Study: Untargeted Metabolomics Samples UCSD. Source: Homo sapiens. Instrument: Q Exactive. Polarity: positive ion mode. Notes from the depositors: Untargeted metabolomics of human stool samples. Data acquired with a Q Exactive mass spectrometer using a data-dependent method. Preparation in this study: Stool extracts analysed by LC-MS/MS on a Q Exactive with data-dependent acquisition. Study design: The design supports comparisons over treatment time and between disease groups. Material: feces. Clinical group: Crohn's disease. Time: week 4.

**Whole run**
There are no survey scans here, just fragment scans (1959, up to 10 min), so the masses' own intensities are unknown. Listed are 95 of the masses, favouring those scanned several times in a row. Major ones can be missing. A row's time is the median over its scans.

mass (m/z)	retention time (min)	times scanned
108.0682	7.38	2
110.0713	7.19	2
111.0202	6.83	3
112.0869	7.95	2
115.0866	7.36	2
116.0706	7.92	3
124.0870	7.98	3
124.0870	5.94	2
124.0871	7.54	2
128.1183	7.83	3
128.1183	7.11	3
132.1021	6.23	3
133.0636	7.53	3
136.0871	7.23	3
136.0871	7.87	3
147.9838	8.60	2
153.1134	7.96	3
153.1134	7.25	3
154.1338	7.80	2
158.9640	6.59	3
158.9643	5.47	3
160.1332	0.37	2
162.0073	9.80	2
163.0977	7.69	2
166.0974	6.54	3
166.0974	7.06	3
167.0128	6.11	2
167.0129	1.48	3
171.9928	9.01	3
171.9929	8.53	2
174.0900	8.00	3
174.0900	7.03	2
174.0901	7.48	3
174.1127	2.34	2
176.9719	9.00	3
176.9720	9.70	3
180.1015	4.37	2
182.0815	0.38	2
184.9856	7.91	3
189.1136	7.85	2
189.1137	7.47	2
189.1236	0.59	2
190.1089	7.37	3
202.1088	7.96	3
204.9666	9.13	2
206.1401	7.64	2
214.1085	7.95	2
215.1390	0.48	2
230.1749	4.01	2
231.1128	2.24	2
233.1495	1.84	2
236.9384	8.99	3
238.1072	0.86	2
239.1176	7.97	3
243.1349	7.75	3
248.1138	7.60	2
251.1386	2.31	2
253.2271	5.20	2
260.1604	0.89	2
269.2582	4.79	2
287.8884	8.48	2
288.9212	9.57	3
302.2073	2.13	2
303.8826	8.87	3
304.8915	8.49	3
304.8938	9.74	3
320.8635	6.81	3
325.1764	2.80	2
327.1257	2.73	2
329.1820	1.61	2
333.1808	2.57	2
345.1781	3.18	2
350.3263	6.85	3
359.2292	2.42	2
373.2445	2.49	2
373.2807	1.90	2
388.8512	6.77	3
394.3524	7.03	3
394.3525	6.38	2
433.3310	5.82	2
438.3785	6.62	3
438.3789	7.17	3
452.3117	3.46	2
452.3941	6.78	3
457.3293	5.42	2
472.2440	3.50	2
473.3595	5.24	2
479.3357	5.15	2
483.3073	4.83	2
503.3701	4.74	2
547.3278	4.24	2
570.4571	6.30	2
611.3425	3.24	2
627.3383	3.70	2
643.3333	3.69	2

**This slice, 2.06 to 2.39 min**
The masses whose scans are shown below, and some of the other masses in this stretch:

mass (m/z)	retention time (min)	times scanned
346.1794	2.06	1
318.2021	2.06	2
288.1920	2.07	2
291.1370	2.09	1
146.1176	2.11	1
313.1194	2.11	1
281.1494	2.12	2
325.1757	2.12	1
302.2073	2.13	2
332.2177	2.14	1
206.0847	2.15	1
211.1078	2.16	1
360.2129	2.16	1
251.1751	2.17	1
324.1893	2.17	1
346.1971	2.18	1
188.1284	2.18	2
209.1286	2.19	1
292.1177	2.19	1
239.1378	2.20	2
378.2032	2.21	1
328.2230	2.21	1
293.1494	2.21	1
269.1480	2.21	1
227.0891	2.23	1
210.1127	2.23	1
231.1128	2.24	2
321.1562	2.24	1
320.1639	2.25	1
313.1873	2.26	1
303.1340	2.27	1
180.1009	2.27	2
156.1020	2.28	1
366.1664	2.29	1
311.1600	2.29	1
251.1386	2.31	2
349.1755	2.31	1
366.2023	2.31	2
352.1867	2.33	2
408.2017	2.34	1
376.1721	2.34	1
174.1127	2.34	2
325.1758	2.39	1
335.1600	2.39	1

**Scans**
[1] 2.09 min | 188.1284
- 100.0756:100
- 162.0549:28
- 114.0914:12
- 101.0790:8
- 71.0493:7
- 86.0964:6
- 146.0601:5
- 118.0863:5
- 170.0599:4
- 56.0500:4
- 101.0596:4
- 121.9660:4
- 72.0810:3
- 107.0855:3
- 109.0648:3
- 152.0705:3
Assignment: The ion is C9H18NO3+.
Peaks:
- 118.0863: C5H12NO2+
- 114.0914: C6H12NO+
- 100.0756: C5H10NO+
- 86.0964: C5H12N+
- 71.0493: C4H7O+

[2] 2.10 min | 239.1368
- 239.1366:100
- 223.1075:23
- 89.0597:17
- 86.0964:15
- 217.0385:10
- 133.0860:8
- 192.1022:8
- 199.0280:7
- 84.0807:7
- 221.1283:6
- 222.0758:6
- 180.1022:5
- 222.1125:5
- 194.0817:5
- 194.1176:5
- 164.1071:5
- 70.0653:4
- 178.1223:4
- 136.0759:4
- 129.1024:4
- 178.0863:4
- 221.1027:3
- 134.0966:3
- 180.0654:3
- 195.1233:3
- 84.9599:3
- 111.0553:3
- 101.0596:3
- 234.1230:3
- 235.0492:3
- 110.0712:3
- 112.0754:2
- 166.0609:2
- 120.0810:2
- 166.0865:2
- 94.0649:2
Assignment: Low-mass fragments fit 133.0860 C6H13O3+, 129.1024 C6H13N2O+, 112.0754 C6H10NO+, 101.0596 C5H9O2+, 89.0597 C4H9O2+, 86.0964 C5H12N+, 84.0807 C5H10N+, 70.0653 C4H8N+. Commonly read as 133.0860 (polyethylene glycol unit), 89.0597 (polyethylene glycol unit), 86.0964 (leucine or isoleucine immonium), though other structures fit. No formula scored well. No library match.

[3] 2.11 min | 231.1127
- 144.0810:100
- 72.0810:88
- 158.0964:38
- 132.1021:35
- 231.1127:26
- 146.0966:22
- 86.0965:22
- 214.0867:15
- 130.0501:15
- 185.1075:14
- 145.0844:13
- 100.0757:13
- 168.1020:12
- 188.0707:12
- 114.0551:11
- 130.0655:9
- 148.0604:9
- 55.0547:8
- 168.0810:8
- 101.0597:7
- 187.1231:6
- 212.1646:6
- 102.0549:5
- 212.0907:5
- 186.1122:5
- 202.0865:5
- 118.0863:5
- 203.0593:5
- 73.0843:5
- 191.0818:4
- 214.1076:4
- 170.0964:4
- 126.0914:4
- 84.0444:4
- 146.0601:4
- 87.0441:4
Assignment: Tentatively Tetrahydroharman-3-carboxylic acid, CC1NC(C(=O)O)Cc2c1[nH]c1ccccc21 (C13H14N2O2, [M+H]+).
Peaks:
- 231.1127: precursor
- 214.0867: C13H12NO2+
- 202.0865: C12H12NO2+
- 191.0818: C10H11N2O2+
- 188.0707: C11H10NO2+
- 187.1231: C12H15N2+
- 185.1075: C12H13N2+
- 170.0964: C12H12N+
- 168.0810: C12H10N+
- 158.0964: C11H12N+
- 146.0966: C10H12N+
- 146.0601: C9H8NO+
- 144.0810: C10H10N+
- 130.0655: C9H8N+
- 126.0914: C7H12NO+
- 114.0551: C5H8NO2+
- 102.0549: C4H8NO2+
- 101.0597: C5H9O2+
- 100.0757: C5H10NO+
- 87.0441: C4H7O2+
- 84.0444: C4H6NO+
- 72.0810: C4H10N+
- 55.0547: C4H7+
Possible structures for C13H14N2O2 [M+H]+ (probability):
- Tetrahydroharman-3-carboxylic acid, CC1NC(C(=O)O)Cc2c1[nH]c1ccccc21 (65%)
- CC1NCC(C(=O)O)c2c1[nH]c1ccccc21 (4%)
- CC1c2c([nH]c3ccccc23)CNC1C(=O)O (3%)
- CC1(C(=O)O)NCCc2c1[nH]c1ccccc21 (3%)
- other (25%)

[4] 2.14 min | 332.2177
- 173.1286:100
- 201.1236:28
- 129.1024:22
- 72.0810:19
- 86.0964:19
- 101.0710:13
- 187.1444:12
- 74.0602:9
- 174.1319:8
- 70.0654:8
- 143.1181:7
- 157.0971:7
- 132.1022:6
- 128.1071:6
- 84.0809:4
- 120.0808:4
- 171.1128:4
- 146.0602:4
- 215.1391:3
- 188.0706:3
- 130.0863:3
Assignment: C15H30N3O5+; most likely C15H29N3O5 as [M+H]+. No structure assigned.
Peaks:
- 201.1236: C9H17N2O3+
- 187.1444: C9H19N2O2+
- 173.1286: C8H17N2O2+
- 157.0971: C7H13N2O2+
- 143.1181: C7H15N2O+
- 132.1022: C6H14NO2+
- 129.1024: C6H13N2O+
- 128.1071: C7H14NO+
- 120.0808: C8H10N+
- 101.0710: C4H9N2O+
- 86.0964: C5H12N+
- 84.0809: C5H10N+
- 74.0602: C3H8NO+
- 72.0810: C4H10N+
- 70.0654: C4H8N+
Possible structures for C15H29N3O5 [M+H]+ (probability):
- Thr-Val-Leu, CC(C)CC(NC(=O)C(NC(=O)C(N)C(C)O)C(C)C)C(=O)O (20%)
- Thr-Val-Ile, CCC(C)C(NC(=O)C(NC(=O)C(N)C(C)O)C(C)C)C(=O)O (14%)
- other (66%)

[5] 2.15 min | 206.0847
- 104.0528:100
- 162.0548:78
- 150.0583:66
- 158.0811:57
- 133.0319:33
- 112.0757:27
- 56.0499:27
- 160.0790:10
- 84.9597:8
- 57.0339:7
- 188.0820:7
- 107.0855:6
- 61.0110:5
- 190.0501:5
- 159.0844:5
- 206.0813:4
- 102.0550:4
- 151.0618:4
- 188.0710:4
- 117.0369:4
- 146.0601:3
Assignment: Likely N-propanoyl-methionine, CCC(=O)NC(CCSC)C(=O)O (C8H15NO3S, [M+H]+). Likely class: Carboxylic acids and derivatives.
Peaks:
- 160.0790: C7H14NOS+
- 158.0811: C7H12NO3+
- 150.0583: C5H12NO2S+ (*NC(CCSC)C(=O)O)
- 133.0319: C5H9O2S+ (*C(CCSC)C(=O)O)
- 112.0757: C6H10NO+
- 107.0855: C8H11+
- 104.0528: C4H10NS+
- 102.0550: C4H8NO2+
- 61.0110: C2H5S+
- 57.0339: C3H5O+
- 56.0499: C3H6N+
Possible structures for C8H15NO3S [M+H]+ (probability):
- N-propanoyl-methionine, CCC(=O)NC(CCSC)C(=O)O (75%)
- other (25%)

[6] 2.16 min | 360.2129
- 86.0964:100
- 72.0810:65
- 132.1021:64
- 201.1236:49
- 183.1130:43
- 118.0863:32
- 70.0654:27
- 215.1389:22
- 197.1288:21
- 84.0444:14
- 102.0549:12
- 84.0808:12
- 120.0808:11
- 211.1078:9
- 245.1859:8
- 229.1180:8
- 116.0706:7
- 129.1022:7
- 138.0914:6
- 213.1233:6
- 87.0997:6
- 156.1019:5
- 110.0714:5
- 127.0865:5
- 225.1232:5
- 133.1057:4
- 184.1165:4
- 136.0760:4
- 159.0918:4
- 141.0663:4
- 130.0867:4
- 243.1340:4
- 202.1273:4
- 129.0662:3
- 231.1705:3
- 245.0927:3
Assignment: [M+H]+ of C16H29N3O6; a weak lead is Glu-Val-Ile, CCC(C)C(NC(=O)C(NC(=O)C(N)CCC(=O)O)C(C)C)C(=O)O or something close to it.
Peaks:
- 245.1859: C12H25N2O3+
- 229.1180: C10H17N2O4+
- 225.1232: C11H17N2O3+
- 215.1389: C10H19N2O3+
- 213.1233: C10H17N2O3+
- 211.1078: C10H15N2O3+
- 201.1236: C9H17N2O3+
- 197.1288: C10H17N2O2+
- 183.1130: C9H15N2O2+
- 156.1019: C8H14NO2+
- 138.0914: C8H12NO+
- 136.0760: C8H10NO+
- 132.1021: C6H14NO2+
- 129.1022: C6H13N2O+
- 127.0865: C6H11N2O+
- 120.0808: C8H10N+
- 118.0863: C5H12NO2+
- 116.0706: C5H10NO2+
- 110.0714: C5H8N3+
- 102.0549: C4H8NO2+
- 86.0964: C5H12N+
- 84.0808: C5H10N+
- 84.0444: C4H6NO+
- 72.0810: C4H10N+
- 70.0654: C4H8N+
Possible structures for C16H29N3O6 [M+H]+ (probability):
- Glu-Val-Ile, CCC(C)C(NC(=O)C(NC(=O)C(N)CCC(=O)O)C(C)C)C(=O)O (25%)
- Glu-Val-Leu, CC(C)CC(NC(=O)C(NC(=O)C(N)CCC(=O)O)C(C)C)C(=O)O (13%)
- other (62%)

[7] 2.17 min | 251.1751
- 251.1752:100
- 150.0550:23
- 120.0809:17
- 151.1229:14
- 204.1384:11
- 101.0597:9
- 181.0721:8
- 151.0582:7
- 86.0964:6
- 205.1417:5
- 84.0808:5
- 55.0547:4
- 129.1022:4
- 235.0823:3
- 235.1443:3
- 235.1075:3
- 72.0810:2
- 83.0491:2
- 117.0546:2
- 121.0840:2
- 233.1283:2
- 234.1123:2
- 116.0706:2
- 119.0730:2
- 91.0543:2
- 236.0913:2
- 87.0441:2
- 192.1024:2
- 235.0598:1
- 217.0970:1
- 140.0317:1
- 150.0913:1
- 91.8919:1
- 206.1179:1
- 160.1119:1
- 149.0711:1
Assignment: Ion formula probably C14H23N2O2+.
Peaks:
- 251.1752: precursor
- 235.1443: C13H19N2O2+
- 206.1179: C12H16NO2+
- 204.1384: C13H18NO+
- 192.1024: C11H14NO2+
- 160.1119: C11H14N+
- 151.1229: C9H15N2+
- 150.0913: C9H12NO+
- 150.0550: C8H8NO2+
- 149.0711: C8H9N2O+
- 129.1022: C6H13N2O+
- 120.0809: C8H10N+
- 116.0706: C5H10NO2+
- 101.0597: C5H9O2+
- 91.0543: C7H7+
- 87.0441: C4H7O2+
- 86.0964: C5H12N+
- 84.0808: C5H10N+
- 83.0491: C5H7O+
- 72.0810: C4H10N+
- 55.0547: C4H7+

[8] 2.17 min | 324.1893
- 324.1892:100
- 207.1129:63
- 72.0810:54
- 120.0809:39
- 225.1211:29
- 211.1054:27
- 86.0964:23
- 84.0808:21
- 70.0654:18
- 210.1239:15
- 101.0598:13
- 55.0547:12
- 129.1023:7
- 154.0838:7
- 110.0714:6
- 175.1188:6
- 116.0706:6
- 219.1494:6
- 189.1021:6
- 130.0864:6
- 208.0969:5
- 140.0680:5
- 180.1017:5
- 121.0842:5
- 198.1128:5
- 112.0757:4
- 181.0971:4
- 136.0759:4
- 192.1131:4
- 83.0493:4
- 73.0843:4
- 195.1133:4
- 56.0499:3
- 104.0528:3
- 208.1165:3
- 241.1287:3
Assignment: C14H27N3NaO4+; most likely C14H27N3O4 as [M+Na]+. No structure assigned.
Peaks:
- 324.1892: precursor
- 225.1211: C9H18N2NaO3+
- 219.1494: C13H19N2O+
- 211.1054: C8H16N2NaO3+
- 210.1239: C10H16N3O2+
- 208.0969: C11H14NO3+
- 207.1129: C11H15N2O2+
- 198.1128: C10H16NO3+
- 195.1133: C10H15N2O2+
- 189.1021: C11H13N2O+
- 181.0971: C9H13N2O2+
- 180.1017: C10H14NO2+
- 154.0838: C6H13NNaO2+
- 140.0680: C5H11NNaO2+
- 136.0759: C8H10NO+
- 130.0864: C6H12NO2+
- 129.1023: C6H13N2O+
- 120.0809: C8H10N+
- 116.0706: C5H10NO2+
- 112.0757: C6H10NO+
- 110.0714: C5H8N3+
- 101.0598: C5H9O2+
- 86.0964: C5H12N+
- 84.0808: C5H10N+
- 83.0493: C5H7O+
- 72.0810: C4H10N+
- 70.0654: C4H8N+
- 56.0499: C3H6N+
- 55.0547: C4H7+

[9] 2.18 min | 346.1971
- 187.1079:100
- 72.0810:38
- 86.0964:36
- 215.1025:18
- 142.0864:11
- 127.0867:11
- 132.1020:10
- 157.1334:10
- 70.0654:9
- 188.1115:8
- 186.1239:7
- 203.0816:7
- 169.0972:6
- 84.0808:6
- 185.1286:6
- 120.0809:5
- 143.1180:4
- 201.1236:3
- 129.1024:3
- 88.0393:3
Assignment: [M+H]+ of C15H27N3O6; a weak lead is Asp-Val-Leu, CC(C)CC(NC(=O)C(NC(=O)C(N)CC(=O)O)C(C)C)C(=O)O or something close to it.
Peaks:
- 215.1025: C9H15N2O4+
- 187.1079: C8H15N2O3+
- 186.1239: C8H16N3O2+
- 185.1286: C9H17N2O2+
- 169.0972: C8H13N2O2+
- 157.1334: C8H17N2O+
- 143.1180: C7H15N2O+
- 142.0864: C7H12NO2+
- 132.1020: C6H14NO2+
- 127.0867: C6H11N2O+
- 120.0809: C8H10N+
- 86.0964: C5H12N+
- 84.0808: C5H10N+
- 72.0810: C4H10N+
- 70.0654: C4H8N+
Possible structures for C15H27N3O6 [M+H]+ (probability):
- Asp-Val-Leu, CC(C)CC(NC(=O)C(NC(=O)C(N)CC(=O)O)C(C)C)C(=O)O (29%)
- Asp-Val-Ile, CCC(C)C(NC(=O)C(NC(=O)C(N)CC(=O)O)C(C)C)C(=O)O (12%)
- other (59%)

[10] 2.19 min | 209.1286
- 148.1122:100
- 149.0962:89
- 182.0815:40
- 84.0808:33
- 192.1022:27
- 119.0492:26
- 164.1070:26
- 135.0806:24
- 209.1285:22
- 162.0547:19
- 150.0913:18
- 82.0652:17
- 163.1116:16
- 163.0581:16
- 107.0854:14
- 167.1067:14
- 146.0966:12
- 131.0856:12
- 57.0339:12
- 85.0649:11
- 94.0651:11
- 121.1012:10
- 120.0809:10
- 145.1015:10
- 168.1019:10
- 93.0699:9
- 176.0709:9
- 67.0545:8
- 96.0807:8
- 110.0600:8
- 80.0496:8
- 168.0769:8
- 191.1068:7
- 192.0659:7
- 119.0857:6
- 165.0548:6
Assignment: Ion formula probably C11H17N2O2+.
Peaks:
- 209.1285: precursor
- 192.1022: C11H14NO2+
- 168.1019: C9H14NO2+
- 167.1067: C10H15O2+
- 164.1070: C10H14NO+
- 150.0913: C9H12NO+
- 149.0962: C10H13O+
- 148.1122: C10H14N+
- 146.0966: C10H12N+
- 135.0806: C9H11O+
- 131.0856: C10H11+
- 121.1012: C9H13+
- 120.0809: C8H10N+
- 119.0857: C9H11+
- 119.0492: C8H7O+
- 110.0600: C6H8NO+
- 107.0854: C8H11+
- 96.0807: C6H10N+
- 94.0651: C6H8N+
- 93.0699: C7H9+
- 85.0649: C5H9O+
- 84.0808: C5H10N+
- 82.0652: C5H8N+
- 80.0496: C5H6N+
- 67.0545: C5H7+
- 57.0339: C3H5O+

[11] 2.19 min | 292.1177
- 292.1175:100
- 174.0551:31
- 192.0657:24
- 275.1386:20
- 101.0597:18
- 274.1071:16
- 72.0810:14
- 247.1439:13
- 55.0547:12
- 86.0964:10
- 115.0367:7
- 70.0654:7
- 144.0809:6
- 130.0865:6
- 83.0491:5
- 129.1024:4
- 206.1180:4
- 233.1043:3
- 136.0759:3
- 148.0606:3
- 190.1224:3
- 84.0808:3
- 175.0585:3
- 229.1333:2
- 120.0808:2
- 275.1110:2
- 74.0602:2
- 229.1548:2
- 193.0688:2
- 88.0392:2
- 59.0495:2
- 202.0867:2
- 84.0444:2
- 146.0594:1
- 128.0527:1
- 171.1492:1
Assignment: Losses from the precursor: H2O to 274.1071, C3H2O3 to 206.1180. Low-mass fragments fit 148.0606 C5H10NO4+, 144.0809 C10H10N+, 136.0759 C8H10NO+, 130.0865 C6H12NO2+, 129.1024 C6H13N2O+, 120.0808 C8H10N+, 101.0597 C5H9O2+, 88.0392 C3H6NO2+, 86.0964 C5H12N+, 84.0808 C5H10N+, 84.0444 C4H6NO+, 83.0491 C5H7O+, 74.0602 C3H8NO+, 72.0810 C4H10N+, 70.0654 C4H8N+, 59.0495 C3H7O+, 55.0547 C4H7+. Commonly read as 86.0964 (leucine or isoleucine immonium), 70.0654 (proline immonium), though other structures fit. No formula scored well. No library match.

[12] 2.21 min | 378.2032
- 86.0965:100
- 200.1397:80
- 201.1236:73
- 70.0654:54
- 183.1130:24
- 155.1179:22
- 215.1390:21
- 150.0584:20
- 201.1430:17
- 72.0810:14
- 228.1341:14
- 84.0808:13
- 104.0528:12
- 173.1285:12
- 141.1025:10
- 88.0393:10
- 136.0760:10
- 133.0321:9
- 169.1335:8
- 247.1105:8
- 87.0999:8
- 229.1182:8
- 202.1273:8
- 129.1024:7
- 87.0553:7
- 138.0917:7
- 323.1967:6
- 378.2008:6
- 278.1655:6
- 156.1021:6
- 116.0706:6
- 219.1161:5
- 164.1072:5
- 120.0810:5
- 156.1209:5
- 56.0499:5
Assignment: [M+H]+ of C19H27N3O5; a weak lead is Tyr-Pro-Val, CC(C)C(NC(=O)C1CCCN1C(=O)C(N)Cc1ccc(O)cc1)C(=O)O or something close to it.
Peaks:
- 378.2008: precursor
- 323.1967: C17H27N2O4+
- 278.1655: C18H20N3+
- 229.1182: C10H17N2O4+
- 228.1341: C10H18N3O3+
- 219.1161: C17H15+
- 215.1390: C10H19N2O3+
- 201.1236: C9H17N2O3+
- 200.1397: C9H18N3O2+
- 183.1130: C9H15N2O2+
- 173.1285: C8H17N2O2+
- 169.1335: C9H17N2O+
- 164.1072: C10H14NO+
- 156.1021: C8H14NO2+
- 155.1179: C8H15N2O+
- 141.1025: C7H13N2O+
- 138.0917: C8H12NO+
- 136.0760: C8H10NO+
- 129.1024: C6H13N2O+
- 120.0810: C8H10N+
- 116.0706: C5H10NO2+
- 88.0393: C3H6NO2+
- 87.0553: C3H7N2O+
- 86.0965: C5H12N+
- 84.0808: C5H10N+
- 72.0810: C4H10N+
- 70.0654: C4H8N+
- 56.0499: C3H6N+

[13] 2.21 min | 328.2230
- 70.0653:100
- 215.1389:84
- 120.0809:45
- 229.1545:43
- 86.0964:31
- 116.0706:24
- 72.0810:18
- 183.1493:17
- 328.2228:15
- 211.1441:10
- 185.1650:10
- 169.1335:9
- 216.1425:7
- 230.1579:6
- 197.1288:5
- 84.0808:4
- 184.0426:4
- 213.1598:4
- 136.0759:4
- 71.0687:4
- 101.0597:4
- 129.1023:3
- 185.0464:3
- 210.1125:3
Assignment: C16H30N3O4+; most likely C16H29N3O4 as [M+H]+. No structure assigned. Likely class: Carboxylic acids and derivatives.
Peaks:
- 328.2228: precursor
- 229.1545: C11H21N2O3+
- 215.1389: C10H19N2O3+
- 211.1441: C11H19N2O2+
- 197.1288: C10H17N2O2+
- 185.1650: C10H21N2O+
- 183.1493: C10H19N2O+
- 169.1335: C9H17N2O+
- 120.0809: C8H10N+
- 116.0706: C5H10NO2+
- 86.0964: C5H12N+
- 84.0808: C5H10N+
- 72.0810: C4H10N+
- 70.0653: C4H8N+
Possible structures for C16H29N3O4 [M+H]+ (probability):
- Ile-Val-Pro, CCC(C)C(N)C(=O)NC(C(=O)N1CCCC1C(=O)O)C(C)C (9%)
- Ile-Pro-Val, CCC(C)C(N)C(=O)N1CCCC1C(=O)NC(C(=O)O)C(C)C (7%)
- Val-Ile-Pro, CCC(C)C(NC(=O)C(N)C(C)C)C(=O)N1CCCC1C(=O)O (3%)
- other (81%)

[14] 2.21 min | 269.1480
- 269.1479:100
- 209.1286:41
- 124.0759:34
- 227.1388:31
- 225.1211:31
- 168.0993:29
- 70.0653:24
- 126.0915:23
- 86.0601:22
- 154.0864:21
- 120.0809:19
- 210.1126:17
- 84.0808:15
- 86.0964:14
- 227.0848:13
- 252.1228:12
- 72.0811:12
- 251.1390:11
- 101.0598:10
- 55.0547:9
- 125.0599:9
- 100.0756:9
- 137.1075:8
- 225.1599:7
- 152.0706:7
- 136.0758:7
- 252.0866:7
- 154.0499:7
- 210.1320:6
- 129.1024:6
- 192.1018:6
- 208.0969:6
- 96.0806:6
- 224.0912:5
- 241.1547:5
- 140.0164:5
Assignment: Ion formula probably C11H22N2NaO4+. Likely class: Carboxylic acids and derivatives. This scan alone may not settle the call.
Peaks:
- 269.1479: precursor
- 227.1388: C11H19N2O3+
- 225.1211: C9H18N2NaO3+
- 210.1126: C11H16NO3+
- 209.1286: C11H17N2O2+
- 192.1018: C11H14NO2+
- 168.0993: C7H15NNaO2+
- 154.0864: C8H12NO2+
- 152.0706: C8H10NO2+
- 137.1075: C8H13N2+
- 136.0758: C8H10NO+
- 129.1024: C6H13N2O+
- 126.0915: C7H12NO+
- 125.0599: C7H9O2+
- 124.0759: C7H10NO+
- 120.0809: C8H10N+
- 101.0598: C5H9O2+
- 100.0756: C5H10NO+
- 96.0806: C6H10N+
- 86.0964: C5H12N+
- 86.0601: C4H8NO+
- 84.0808: C5H10N+
- 72.0811: C4H10N+
- 70.0653: C4H8N+
- 55.0547: C4H7+

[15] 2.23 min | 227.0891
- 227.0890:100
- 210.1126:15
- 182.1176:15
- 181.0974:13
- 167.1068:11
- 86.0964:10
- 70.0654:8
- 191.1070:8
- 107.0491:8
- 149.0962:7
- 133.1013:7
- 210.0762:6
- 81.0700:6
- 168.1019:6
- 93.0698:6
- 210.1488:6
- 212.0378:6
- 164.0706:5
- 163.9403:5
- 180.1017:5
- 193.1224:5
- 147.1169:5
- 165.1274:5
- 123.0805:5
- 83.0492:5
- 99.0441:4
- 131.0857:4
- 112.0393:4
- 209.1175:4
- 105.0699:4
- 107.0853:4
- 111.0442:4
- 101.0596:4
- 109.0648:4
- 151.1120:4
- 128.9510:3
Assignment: Low-mass fragments fit 101.0596 C5H9O2+, 99.0441 C5H7O2+, 83.0492 C5H7O+, 81.0700 C6H9+, 70.0654 C4H8N+. Commonly read as 70.0654 (proline immonium), though other structures fit. No formula scored well. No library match.

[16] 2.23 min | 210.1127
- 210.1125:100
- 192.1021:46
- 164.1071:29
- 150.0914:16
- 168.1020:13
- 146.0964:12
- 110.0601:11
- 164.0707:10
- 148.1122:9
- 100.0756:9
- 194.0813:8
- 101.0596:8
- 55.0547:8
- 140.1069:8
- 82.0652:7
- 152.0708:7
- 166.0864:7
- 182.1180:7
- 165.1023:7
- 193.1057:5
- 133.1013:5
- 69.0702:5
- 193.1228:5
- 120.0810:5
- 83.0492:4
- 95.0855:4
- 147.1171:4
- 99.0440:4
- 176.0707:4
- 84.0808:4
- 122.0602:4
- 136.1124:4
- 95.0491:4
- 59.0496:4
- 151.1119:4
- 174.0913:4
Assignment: The ion is C11H16NO3+.
Peaks:
- 210.1125: precursor
- 194.0813: C10H12NO3+
- 192.1021: C11H14NO2+
- 182.1180: C10H16NO2+
- 176.0707: C10H10NO2+
- 174.0913: C11H12NO+
- 168.1020: C9H14NO2+
- 166.0864: C9H12NO2+
- 164.1071: C10H14NO+
- 164.0707: C9H10NO2+
- 152.0708: C8H10NO2+
- 151.1119: C10H15O+
- 150.0914: C9H12NO+
- 148.1122: C10H14N+
- 146.0964: C10H12N+
- 140.1069: C8H14NO+
- 136.1124: C9H14N+
- 133.1013: C10H13+
- 122.0602: C7H8NO+
- 120.0810: C8H10N+
- 110.0601: C6H8NO+
- 101.0596: C5H9O2+
- 100.0756: C5H10NO+
- 99.0440: C5H7O2+
- 95.0855: C7H11+
- 95.0491: C6H7O+
- 84.0808: C5H10N+
- 83.0492: C5H7O+
- 82.0652: C5H8N+
- 69.0702: C5H9+
- 59.0496: C3H7O+
- 55.0547: C4H7+

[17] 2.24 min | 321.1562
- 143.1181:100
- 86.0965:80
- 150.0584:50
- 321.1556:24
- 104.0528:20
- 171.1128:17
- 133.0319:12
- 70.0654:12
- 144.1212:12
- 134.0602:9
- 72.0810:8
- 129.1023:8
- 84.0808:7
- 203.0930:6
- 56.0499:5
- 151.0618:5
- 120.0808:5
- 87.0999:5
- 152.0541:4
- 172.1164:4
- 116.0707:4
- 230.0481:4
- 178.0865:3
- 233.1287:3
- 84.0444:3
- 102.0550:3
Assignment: Low-mass fragments fit 171.1128 C8H15N2O2+, 143.1181 C7H15N2O+, 129.1023 C6H13N2O+, 86.0965 C5H12N+, 84.0808 C5H10N+, 72.0810 C4H10N+, 70.0654 C4H8N+, 56.0499 C3H6N+. Commonly read as 86.0965 (leucine or isoleucine immonium), though other structures fit. No formula scored well. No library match.

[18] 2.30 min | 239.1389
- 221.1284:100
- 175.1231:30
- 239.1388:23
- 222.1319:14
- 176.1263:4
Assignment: The ion is C12H19N2O3+.
Peaks:
- 239.1388: precursor
- 221.1284: C12H17N2O2+
- 175.1231: C11H15N2+

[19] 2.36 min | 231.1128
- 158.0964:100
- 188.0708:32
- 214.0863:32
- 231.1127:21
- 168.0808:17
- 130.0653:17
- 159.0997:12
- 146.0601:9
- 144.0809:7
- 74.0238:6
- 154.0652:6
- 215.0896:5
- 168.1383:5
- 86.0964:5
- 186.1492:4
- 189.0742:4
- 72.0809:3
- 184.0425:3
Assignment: Neutral formula C13H14N2O2 ([M+H]+); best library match Tetrahydroharman-3-carboxylic acid, SMILES CC1NC(C(=O)O)Cc2c1[nH]c1ccccc21.
Peaks:
- 231.1127: precursor
- 214.0863: C13H12NO2+
- 188.0708: C11H10NO2+
- 168.0808: C12H10N+
- 158.0964: C11H12N+
- 154.0652: C11H8N+
- 146.0601: C9H8NO+
- 144.0809: C10H10N+
- 130.0653: C9H8N+ indolylmethyl (quinolinium)
- 74.0238: C2H4NO2+

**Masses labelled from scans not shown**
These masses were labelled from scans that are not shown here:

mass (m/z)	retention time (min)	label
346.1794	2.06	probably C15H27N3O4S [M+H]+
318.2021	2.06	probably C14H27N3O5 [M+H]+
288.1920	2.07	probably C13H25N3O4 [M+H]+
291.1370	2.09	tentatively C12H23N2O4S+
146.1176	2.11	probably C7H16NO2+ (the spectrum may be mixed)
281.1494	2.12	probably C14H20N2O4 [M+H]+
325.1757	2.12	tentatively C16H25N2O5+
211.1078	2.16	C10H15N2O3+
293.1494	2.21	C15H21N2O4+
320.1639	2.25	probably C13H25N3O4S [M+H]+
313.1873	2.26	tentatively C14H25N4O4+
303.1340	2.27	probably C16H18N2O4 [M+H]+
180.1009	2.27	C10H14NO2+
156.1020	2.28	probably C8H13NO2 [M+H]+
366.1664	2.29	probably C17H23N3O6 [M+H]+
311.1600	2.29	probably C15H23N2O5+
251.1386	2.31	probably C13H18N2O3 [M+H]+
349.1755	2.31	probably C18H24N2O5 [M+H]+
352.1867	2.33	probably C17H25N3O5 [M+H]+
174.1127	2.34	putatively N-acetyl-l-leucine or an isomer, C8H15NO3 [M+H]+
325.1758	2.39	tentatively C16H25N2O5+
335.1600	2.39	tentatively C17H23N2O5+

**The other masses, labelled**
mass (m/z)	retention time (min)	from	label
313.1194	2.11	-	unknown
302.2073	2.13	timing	probably [M+H]+ of the molecule that gives 324.1893 (C14H27N3O4)
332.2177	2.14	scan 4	probably C15H29N3O5 [M+H]+
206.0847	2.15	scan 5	likely N-propanoyl-methionine, C8H15NO3S [M+H]+
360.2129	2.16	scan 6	tentatively Glu-Val-Ile or an isomer, C16H29N3O6 [M+H]+
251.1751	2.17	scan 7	tentatively C14H23N2O2+
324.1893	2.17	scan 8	probably C14H27N3O4 [M+Na]+
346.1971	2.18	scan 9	tentatively Asp-Val-Leu or an isomer, C15H27N3O6 [M+H]+
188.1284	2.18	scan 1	C9H18NO3+
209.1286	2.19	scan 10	tentatively C11H17N2O2+
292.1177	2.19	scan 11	unknown
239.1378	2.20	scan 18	C12H19N2O3+
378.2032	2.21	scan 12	tentatively Tyr-Pro-Val or an isomer, C19H27N3O5 [M+H]+
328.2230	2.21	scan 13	probably C16H29N3O4 [M+H]+
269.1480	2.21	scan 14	tentatively C11H22N2NaO4+
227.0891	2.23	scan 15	unknown
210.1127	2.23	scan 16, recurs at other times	C11H16NO3+ (perhaps background, or a peak's tail)
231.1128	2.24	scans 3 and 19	putatively Tetrahydroharman-3-carboxylic acid, C13H14N2O2 [M+H]+
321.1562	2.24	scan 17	unknown
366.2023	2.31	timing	probably [M+NH4]+ of the molecule that gives 349.1755 (C18H24N2O5)
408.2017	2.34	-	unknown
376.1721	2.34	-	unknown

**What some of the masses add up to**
- At 2.17 min, 2 masses probably come from one molecule, C14H27N3O4: 324.1893 [M+Na]+ and 302.2073 [M+H]+.
- At 2.31 min, 2 masses probably come from one molecule, C18H24N2O5: 349.1755 [M+H]+ and 366.2023 [M+NH4]+.